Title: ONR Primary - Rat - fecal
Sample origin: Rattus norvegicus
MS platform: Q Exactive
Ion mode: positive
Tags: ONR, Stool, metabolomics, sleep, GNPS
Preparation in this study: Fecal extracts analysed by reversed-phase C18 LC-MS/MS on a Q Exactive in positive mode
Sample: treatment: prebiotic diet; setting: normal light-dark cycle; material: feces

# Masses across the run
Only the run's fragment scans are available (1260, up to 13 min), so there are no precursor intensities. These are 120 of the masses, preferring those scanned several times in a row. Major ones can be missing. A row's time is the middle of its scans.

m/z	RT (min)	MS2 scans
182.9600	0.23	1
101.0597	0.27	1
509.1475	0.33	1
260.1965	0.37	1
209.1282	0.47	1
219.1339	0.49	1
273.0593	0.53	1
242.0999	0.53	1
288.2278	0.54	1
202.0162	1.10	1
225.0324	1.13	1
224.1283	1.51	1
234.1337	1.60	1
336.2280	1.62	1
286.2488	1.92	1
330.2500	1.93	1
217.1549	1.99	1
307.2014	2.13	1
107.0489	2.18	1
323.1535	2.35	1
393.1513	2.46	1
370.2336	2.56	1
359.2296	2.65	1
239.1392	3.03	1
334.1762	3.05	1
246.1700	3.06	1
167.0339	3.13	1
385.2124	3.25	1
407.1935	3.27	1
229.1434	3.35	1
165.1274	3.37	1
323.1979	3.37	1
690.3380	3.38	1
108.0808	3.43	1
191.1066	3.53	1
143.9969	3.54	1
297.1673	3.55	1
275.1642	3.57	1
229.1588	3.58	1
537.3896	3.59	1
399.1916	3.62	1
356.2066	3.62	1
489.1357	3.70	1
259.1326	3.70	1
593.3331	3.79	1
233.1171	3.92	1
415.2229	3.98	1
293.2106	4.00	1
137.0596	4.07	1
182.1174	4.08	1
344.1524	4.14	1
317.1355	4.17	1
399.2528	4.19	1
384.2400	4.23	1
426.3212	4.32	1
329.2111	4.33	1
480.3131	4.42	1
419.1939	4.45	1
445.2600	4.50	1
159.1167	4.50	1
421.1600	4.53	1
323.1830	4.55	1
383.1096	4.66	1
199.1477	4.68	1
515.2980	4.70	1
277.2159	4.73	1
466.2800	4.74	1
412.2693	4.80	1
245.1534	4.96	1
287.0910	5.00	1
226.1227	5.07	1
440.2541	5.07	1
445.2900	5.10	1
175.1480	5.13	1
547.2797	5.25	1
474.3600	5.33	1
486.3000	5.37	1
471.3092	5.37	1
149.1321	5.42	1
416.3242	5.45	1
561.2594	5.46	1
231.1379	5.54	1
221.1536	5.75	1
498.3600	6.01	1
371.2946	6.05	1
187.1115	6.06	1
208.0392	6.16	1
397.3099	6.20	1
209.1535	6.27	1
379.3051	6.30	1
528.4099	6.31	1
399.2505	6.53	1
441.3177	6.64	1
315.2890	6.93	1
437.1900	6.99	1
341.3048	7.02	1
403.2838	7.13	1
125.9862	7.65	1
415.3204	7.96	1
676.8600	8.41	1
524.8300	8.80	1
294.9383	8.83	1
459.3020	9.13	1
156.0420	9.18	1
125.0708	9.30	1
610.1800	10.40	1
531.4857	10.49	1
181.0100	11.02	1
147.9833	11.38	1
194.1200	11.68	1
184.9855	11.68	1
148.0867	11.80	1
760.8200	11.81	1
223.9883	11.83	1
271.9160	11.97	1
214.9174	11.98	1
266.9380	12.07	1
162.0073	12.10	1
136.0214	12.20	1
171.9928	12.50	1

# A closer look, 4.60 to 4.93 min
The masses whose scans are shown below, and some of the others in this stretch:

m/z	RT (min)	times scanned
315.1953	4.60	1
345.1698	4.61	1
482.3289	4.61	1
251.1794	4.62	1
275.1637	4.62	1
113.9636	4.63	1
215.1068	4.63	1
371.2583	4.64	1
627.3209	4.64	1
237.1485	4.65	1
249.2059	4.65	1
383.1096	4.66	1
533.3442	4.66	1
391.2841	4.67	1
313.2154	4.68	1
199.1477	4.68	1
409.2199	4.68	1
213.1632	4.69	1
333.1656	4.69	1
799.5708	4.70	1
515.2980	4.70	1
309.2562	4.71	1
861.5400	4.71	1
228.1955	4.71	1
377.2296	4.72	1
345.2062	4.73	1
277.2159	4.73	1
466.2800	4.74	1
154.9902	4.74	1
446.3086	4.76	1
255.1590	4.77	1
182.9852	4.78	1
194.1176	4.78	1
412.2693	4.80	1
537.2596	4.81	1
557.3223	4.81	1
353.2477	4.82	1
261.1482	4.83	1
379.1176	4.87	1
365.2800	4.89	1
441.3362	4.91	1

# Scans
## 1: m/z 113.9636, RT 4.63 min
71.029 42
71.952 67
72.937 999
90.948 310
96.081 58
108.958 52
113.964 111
Likely iron adduct ion: FeC2H4NO+.

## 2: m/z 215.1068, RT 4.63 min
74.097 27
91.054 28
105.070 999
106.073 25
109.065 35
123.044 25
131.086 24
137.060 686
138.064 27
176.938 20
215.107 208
Composition C14H15O2+; not identified further. Class: Stilbenes.
Fragment ions:
- 105.070 C8H9+
- 137.060 C8H9O2+
- 215.107 precursor

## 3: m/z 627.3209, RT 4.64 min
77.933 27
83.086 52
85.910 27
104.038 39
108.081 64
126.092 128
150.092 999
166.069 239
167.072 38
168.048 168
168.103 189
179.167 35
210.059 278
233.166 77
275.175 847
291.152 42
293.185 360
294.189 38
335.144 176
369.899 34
C33H47N4O6S+; most likely C33H46N4O6S as [M+H]+. No structure assigned.
Fragment ions:
- 83.086 C6H11+
- 108.081 C7H10N+
- 126.092 C7H12NO+
- 150.092 C9H12NO+
- 166.069 C9H12NS+
- 168.048 C8H10NOS+
- 168.103 C9H14NO2+
- 210.059 C10H12NO2S+
- 233.166 C14H21N2O+
- 275.175 C16H23N2O2+
- 291.152 C16H23N2OS+
- 293.185 C16H25N2O3+

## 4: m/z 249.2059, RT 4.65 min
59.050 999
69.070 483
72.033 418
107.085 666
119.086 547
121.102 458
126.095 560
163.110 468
Ion formula probably C13H29O4+.
Possible structures for C13H28O4 [M+H]+ (probability):
- 1,3-diethoxy-2,2-bis(ethoxymethyl)propane, CCOCC(COCC)(COCC)COCC (0.06)
- CC(C)C(CO)CCC(O)(CO)C(O)C(C)C (in silico) (0.04)
- something else (0.90)
Fragment ions:
- 59.050 C3H7O+
- 69.070 C5H9+
- 107.085 C8H11+
- 119.086 C9H11+
- 121.102 C9H13+

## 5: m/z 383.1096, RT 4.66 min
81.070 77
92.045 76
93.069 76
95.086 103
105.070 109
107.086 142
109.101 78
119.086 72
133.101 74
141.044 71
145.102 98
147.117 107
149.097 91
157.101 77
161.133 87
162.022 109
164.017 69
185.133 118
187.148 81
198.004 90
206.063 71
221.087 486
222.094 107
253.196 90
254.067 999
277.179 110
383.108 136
Mass differences fit C5H7NO3 to 254.067. Candidate ion formulas, none certain: C17H23N2O4S2+, score 0.51. Top candidate: [M+H]+ of C17H22N2O4S2. If C17H23N2O4S2+: assigned product ions: 254.067 C12H16NOS2+, 222.094 C12H16NOS+, 206.063 C11H12NOS+, 198.004 C8H8NOS2+, 187.148 C14H19+, 185.133 C14H17+, 164.017 C8H6NOS+, 162.022 C5H8NO3S+, 161.133 C12H17+, 157.101 C12H13+, 149.097 C10H13O+, 147.117 C11H15+, 145.102 C11H13+, 141.044 C9H5N2+, 133.101 C10H13+, 119.086 C9H11+, 109.101 C8H13+, 107.086 C8H11+, 105.070 C8H9+, 95.086 C7H11+, 93.069 C7H9+, 81.070 C6H9+.

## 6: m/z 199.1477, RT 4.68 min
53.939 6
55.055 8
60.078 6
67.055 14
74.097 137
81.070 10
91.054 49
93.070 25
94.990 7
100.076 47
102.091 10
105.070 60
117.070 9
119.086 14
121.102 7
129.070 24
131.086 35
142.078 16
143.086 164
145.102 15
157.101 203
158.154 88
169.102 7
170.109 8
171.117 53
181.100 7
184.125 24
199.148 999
Composition C15H19+; not identified further. Possibly formed in the source.
Fragment ions:
- 67.055 C5H7+
- 81.070 C6H9+
- 91.054 C7H7+
- 93.070 C7H9+
- 105.070 C8H9+
- 117.070 C9H9+
- 119.086 C9H11+
- 129.070 C10H9+
- 131.086 C10H11+
- 143.086 C11H11+
- 145.102 C11H13+
- 157.101 C12H13+
- 171.117 C13H15+
- 184.125 C14H16+•
- 199.148 precursor

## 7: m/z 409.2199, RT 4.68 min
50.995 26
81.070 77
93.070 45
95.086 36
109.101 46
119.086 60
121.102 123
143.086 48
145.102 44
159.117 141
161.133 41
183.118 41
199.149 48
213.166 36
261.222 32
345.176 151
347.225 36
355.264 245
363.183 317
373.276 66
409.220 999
Ion formula probably C20H34NaO7+. This scan alone may not settle the call.

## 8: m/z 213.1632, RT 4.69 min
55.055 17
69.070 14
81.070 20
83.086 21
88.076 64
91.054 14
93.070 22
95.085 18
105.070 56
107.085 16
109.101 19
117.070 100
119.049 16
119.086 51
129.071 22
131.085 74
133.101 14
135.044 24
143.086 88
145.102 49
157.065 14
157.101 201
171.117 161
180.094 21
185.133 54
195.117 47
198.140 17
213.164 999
Composition C16H21+; not identified further.
Fragment ions:
- 55.055 C4H7+
- 69.070 C5H9+
- 81.070 C6H9+
- 83.086 C6H11+
- 91.054 C7H7+
- 93.070 C7H9+
- 95.085 C7H11+
- 105.070 C8H9+
- 107.085 C8H11+
- 109.101 C8H13+
- 117.070 C9H9+
- 119.086 C9H11+
- 129.071 C10H9+
- 131.085 C10H11+
- 133.101 C10H13+
- 143.086 C11H11+
- 145.102 C11H13+
- 157.101 C12H13+
- 171.117 C13H15+
- 185.133 C14H17+
- 213.164 precursor

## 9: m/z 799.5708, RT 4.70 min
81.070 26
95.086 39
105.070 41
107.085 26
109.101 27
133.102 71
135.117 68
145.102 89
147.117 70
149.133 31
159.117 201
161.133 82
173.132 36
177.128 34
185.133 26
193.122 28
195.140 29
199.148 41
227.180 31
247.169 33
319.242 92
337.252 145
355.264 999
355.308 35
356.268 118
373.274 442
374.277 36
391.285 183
Ion formula probably C48H79O9+. This ion alone may not settle the call.
Fragment ions:
- 105.070 C8H9+
- 133.102 C10H13+
- 135.117 C10H15+
- 145.102 C11H13+
- 147.117 C11H15+
- 159.117 C12H15+
- 161.133 C12H17+
- 199.148 C15H19+
- 319.242 C24H31+
- 337.252 C24H33O+
- 355.264 C24H35O2+
- 373.274 C24H37O3+
- 391.285 C24H39O4+

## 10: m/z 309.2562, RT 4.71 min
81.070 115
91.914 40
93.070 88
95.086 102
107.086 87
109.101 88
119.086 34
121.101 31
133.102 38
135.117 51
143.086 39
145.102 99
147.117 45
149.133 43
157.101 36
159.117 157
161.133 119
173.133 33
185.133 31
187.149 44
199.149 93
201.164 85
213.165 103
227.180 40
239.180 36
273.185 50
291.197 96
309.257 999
Fragments with one fitting formula: 173.133 C13H17+, 161.133 C12H17+, 159.117 C12H15+, 157.101 C12H13+, 149.133 C11H17+, 147.117 C11H15+, 145.102 C11H13+, 143.086 C11H11+, 135.117 C10H15+, 133.102 C10H13+, 121.101 C9H13+, 119.086 C9H11+, 109.101 C8H13+, 107.086 C8H11+, 95.086 C7H11+, 93.070 C7H9+, 81.070 C6H9+.

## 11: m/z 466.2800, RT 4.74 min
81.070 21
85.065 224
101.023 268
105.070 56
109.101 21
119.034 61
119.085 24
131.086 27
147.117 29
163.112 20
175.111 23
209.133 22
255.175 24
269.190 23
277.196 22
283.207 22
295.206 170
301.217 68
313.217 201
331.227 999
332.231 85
C25H40NO7+; most likely C25H36O7 as [M+NH4]+. No structure assigned. Class: Steroids and steroid derivatives.
Fragment ions:
- 85.065 C5H9O+
- 101.023 C4H5O3+
- 105.070 C8H9+
- 119.034 C4H7O4+
- 301.217 C20H29O2+
- 313.217 C21H29O2+
- 331.227 C21H31O3+

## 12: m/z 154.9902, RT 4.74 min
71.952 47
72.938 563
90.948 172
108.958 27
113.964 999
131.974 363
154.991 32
Reads as inorganic or metal-containing ion.

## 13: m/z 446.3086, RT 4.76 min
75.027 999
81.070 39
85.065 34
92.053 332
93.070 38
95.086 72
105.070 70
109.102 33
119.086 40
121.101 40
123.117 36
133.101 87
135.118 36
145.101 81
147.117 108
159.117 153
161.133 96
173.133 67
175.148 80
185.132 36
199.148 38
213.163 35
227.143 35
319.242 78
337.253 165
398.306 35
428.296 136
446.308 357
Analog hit: Met-bMCA | CSCCC(NC(=O)CCC(C)C1CCC2C3C(O)C(O)C4CC(O)CCC4(C)C3CCC12C)C(=O)O | [M+H-2H2O]+ | delta -58.0055 | -C2H2O2. That gives C27H44NO2S+. The formula is firmer than the structure.
Fragment ions:
- 75.027 C3H7S+
- 81.070 C6H9+
- 92.053 C3H10NS+
- 95.086 C7H11+
- 105.070 C8H9+
- 119.086 C9H11+
- 121.101 C9H13+
- 133.101 C10H13+
- 135.118 C10H15+
- 145.101 C11H13+
- 147.117 C11H15+
- 159.117 C12H15+
- 161.133 C12H17+
- 173.133 C13H17+
- 175.148 C13H19+
- 185.132 C14H17+
- 199.148 C15H19+
- 213.163 C16H21+
- 227.143 C16H19O+
- 319.242 C24H31+
- 337.253 C24H33O+
- 398.306 C26H40NO2+
- 446.308 precursor

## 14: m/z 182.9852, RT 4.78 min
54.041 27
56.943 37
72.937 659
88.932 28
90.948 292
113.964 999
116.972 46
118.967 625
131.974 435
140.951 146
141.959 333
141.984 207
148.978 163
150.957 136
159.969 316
Reads as inorganic or metal-containing ion.

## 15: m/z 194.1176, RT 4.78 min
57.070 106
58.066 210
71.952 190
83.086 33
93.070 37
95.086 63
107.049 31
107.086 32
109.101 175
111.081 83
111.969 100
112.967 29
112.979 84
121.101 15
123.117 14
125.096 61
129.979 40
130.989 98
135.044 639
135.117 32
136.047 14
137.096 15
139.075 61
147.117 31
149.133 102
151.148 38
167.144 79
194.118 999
C11H16NO2+; most likely C11H16NO2 as [M]+. No structure assigned.
Possible structures for C11H16NO2 [M]+ (probability):
- (4-carboxyphenyl)methyl-trimethylazanium, C[N+](C)(C)Cc1ccc(C(=O)O)cc1 (0.46)
- something else (0.54)
Fragment ions:
- 57.070 C4H9+
- 58.066 C3H8N+
- 83.086 C6H11+
- 93.070 C7H9+
- 95.086 C7H11+
- 107.049 C7H7O+
- 107.086 C8H11+
- 109.101 C8H13+
- 111.081 C7H11O+
- 125.096 C8H13O+
- 135.044 C8H7O2+
- 135.117 C10H15+
- 139.075 C8H11O2+
- 194.118 precursor

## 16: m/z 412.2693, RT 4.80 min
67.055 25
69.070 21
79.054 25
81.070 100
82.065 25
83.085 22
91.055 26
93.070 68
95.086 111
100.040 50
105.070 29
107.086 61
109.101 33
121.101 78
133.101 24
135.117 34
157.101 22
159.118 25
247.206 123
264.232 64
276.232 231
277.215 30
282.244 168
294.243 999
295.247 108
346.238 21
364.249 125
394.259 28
Composition C22H38NO6+; not identified further.
Fragment ions:
- 81.070 C6H9+
- 93.070 C7H9+
- 95.086 C7H11+
- 100.040 C4H6NO2+
- 107.086 C8H11+
- 121.101 C9H13+
- 247.206 C17H27O+
- 264.232 C17H30NO+
- 276.232 C18H30NO+
- 294.243 C18H32NO2+
- 364.249 C21H34NO4+

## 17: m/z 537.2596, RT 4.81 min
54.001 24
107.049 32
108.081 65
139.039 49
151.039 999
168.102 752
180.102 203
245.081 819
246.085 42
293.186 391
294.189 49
Candidate ion formulas, none certain: C30H37N2O7+, score 0.52. If C30H37N2O7+: assigned product ions: 293.186 C16H25N2O3+, 245.081 C14H13O4+, 180.102 C10H14NO2+, 168.102 C9H14NO2+, 151.039 C8H7O3+, 139.039 C7H7O3+, 108.081 C7H10N+.

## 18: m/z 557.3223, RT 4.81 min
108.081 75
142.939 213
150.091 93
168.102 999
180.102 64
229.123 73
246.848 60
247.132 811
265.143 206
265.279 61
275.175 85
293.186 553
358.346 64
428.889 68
Fragments with one fitting formula: 150.091 C9H12NO+, 108.081 C7H10N+. Candidate ion formulas, none certain: C31H45N2O7+, score 0.48; C26H50N2NaO7S+, score 0.13.

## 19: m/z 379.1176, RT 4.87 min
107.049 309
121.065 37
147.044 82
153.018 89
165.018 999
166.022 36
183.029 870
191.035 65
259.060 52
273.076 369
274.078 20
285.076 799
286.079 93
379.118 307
Composition C22H19O6+; not identified further. Class: Diarylheptanoids.
Fragment ions:
- 107.049 C7H7O+
- 147.044 C9H7O2+
- 153.018 C7H5O4+
- 165.018 C8H5O4+
- 183.029 C8H7O5+
- 191.035 C10H7O4+
- 259.060 C14H11O5+
- 273.076 C15H13O5+
- 285.076 C16H13O5+
- 379.118 precursor

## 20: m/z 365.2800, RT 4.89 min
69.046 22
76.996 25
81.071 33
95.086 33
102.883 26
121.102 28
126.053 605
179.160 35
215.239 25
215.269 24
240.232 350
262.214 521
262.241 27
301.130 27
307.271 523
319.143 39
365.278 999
Fragments with one fitting formula: 95.086 C7H11+, 81.071 C6H9+.

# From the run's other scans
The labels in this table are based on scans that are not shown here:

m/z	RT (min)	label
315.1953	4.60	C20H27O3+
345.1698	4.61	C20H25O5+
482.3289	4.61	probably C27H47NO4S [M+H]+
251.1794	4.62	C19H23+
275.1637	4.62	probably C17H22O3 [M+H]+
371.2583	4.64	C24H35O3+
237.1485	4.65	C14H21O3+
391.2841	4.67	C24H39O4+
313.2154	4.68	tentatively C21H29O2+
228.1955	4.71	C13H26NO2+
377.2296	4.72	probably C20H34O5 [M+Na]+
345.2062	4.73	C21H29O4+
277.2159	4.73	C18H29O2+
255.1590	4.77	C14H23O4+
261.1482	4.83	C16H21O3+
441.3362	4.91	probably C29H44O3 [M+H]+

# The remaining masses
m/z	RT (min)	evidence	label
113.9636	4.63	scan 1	probably an iron adduct ion
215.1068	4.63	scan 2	C14H15O2+
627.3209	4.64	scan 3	probably C33H46N4O6S [M+H]+
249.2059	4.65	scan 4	tentatively C13H29O4+
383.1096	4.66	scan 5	not assigned
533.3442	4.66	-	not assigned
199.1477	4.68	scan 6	C15H19+
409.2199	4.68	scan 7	tentatively C20H34NaO7+
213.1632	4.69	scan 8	C16H21+
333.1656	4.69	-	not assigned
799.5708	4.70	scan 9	tentatively C48H79O9+
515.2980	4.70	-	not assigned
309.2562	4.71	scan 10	not assigned
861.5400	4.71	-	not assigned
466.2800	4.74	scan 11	probably C25H36O7 [M+NH4]+
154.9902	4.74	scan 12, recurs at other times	probably an inorganic or metal-containing ion (perhaps background, or a peak's tail)
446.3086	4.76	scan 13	C27H44NO2S+
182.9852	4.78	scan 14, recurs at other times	probably an inorganic or metal-containing ion (perhaps background, or a peak's tail)
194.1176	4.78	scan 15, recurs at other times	probably C11H16NO2 [M]+ (perhaps background, or a peak's tail)
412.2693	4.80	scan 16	C22H38NO6+
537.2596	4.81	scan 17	not assigned
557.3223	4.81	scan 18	not assigned
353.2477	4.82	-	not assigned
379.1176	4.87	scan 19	C22H19O6+
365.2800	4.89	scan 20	not assigned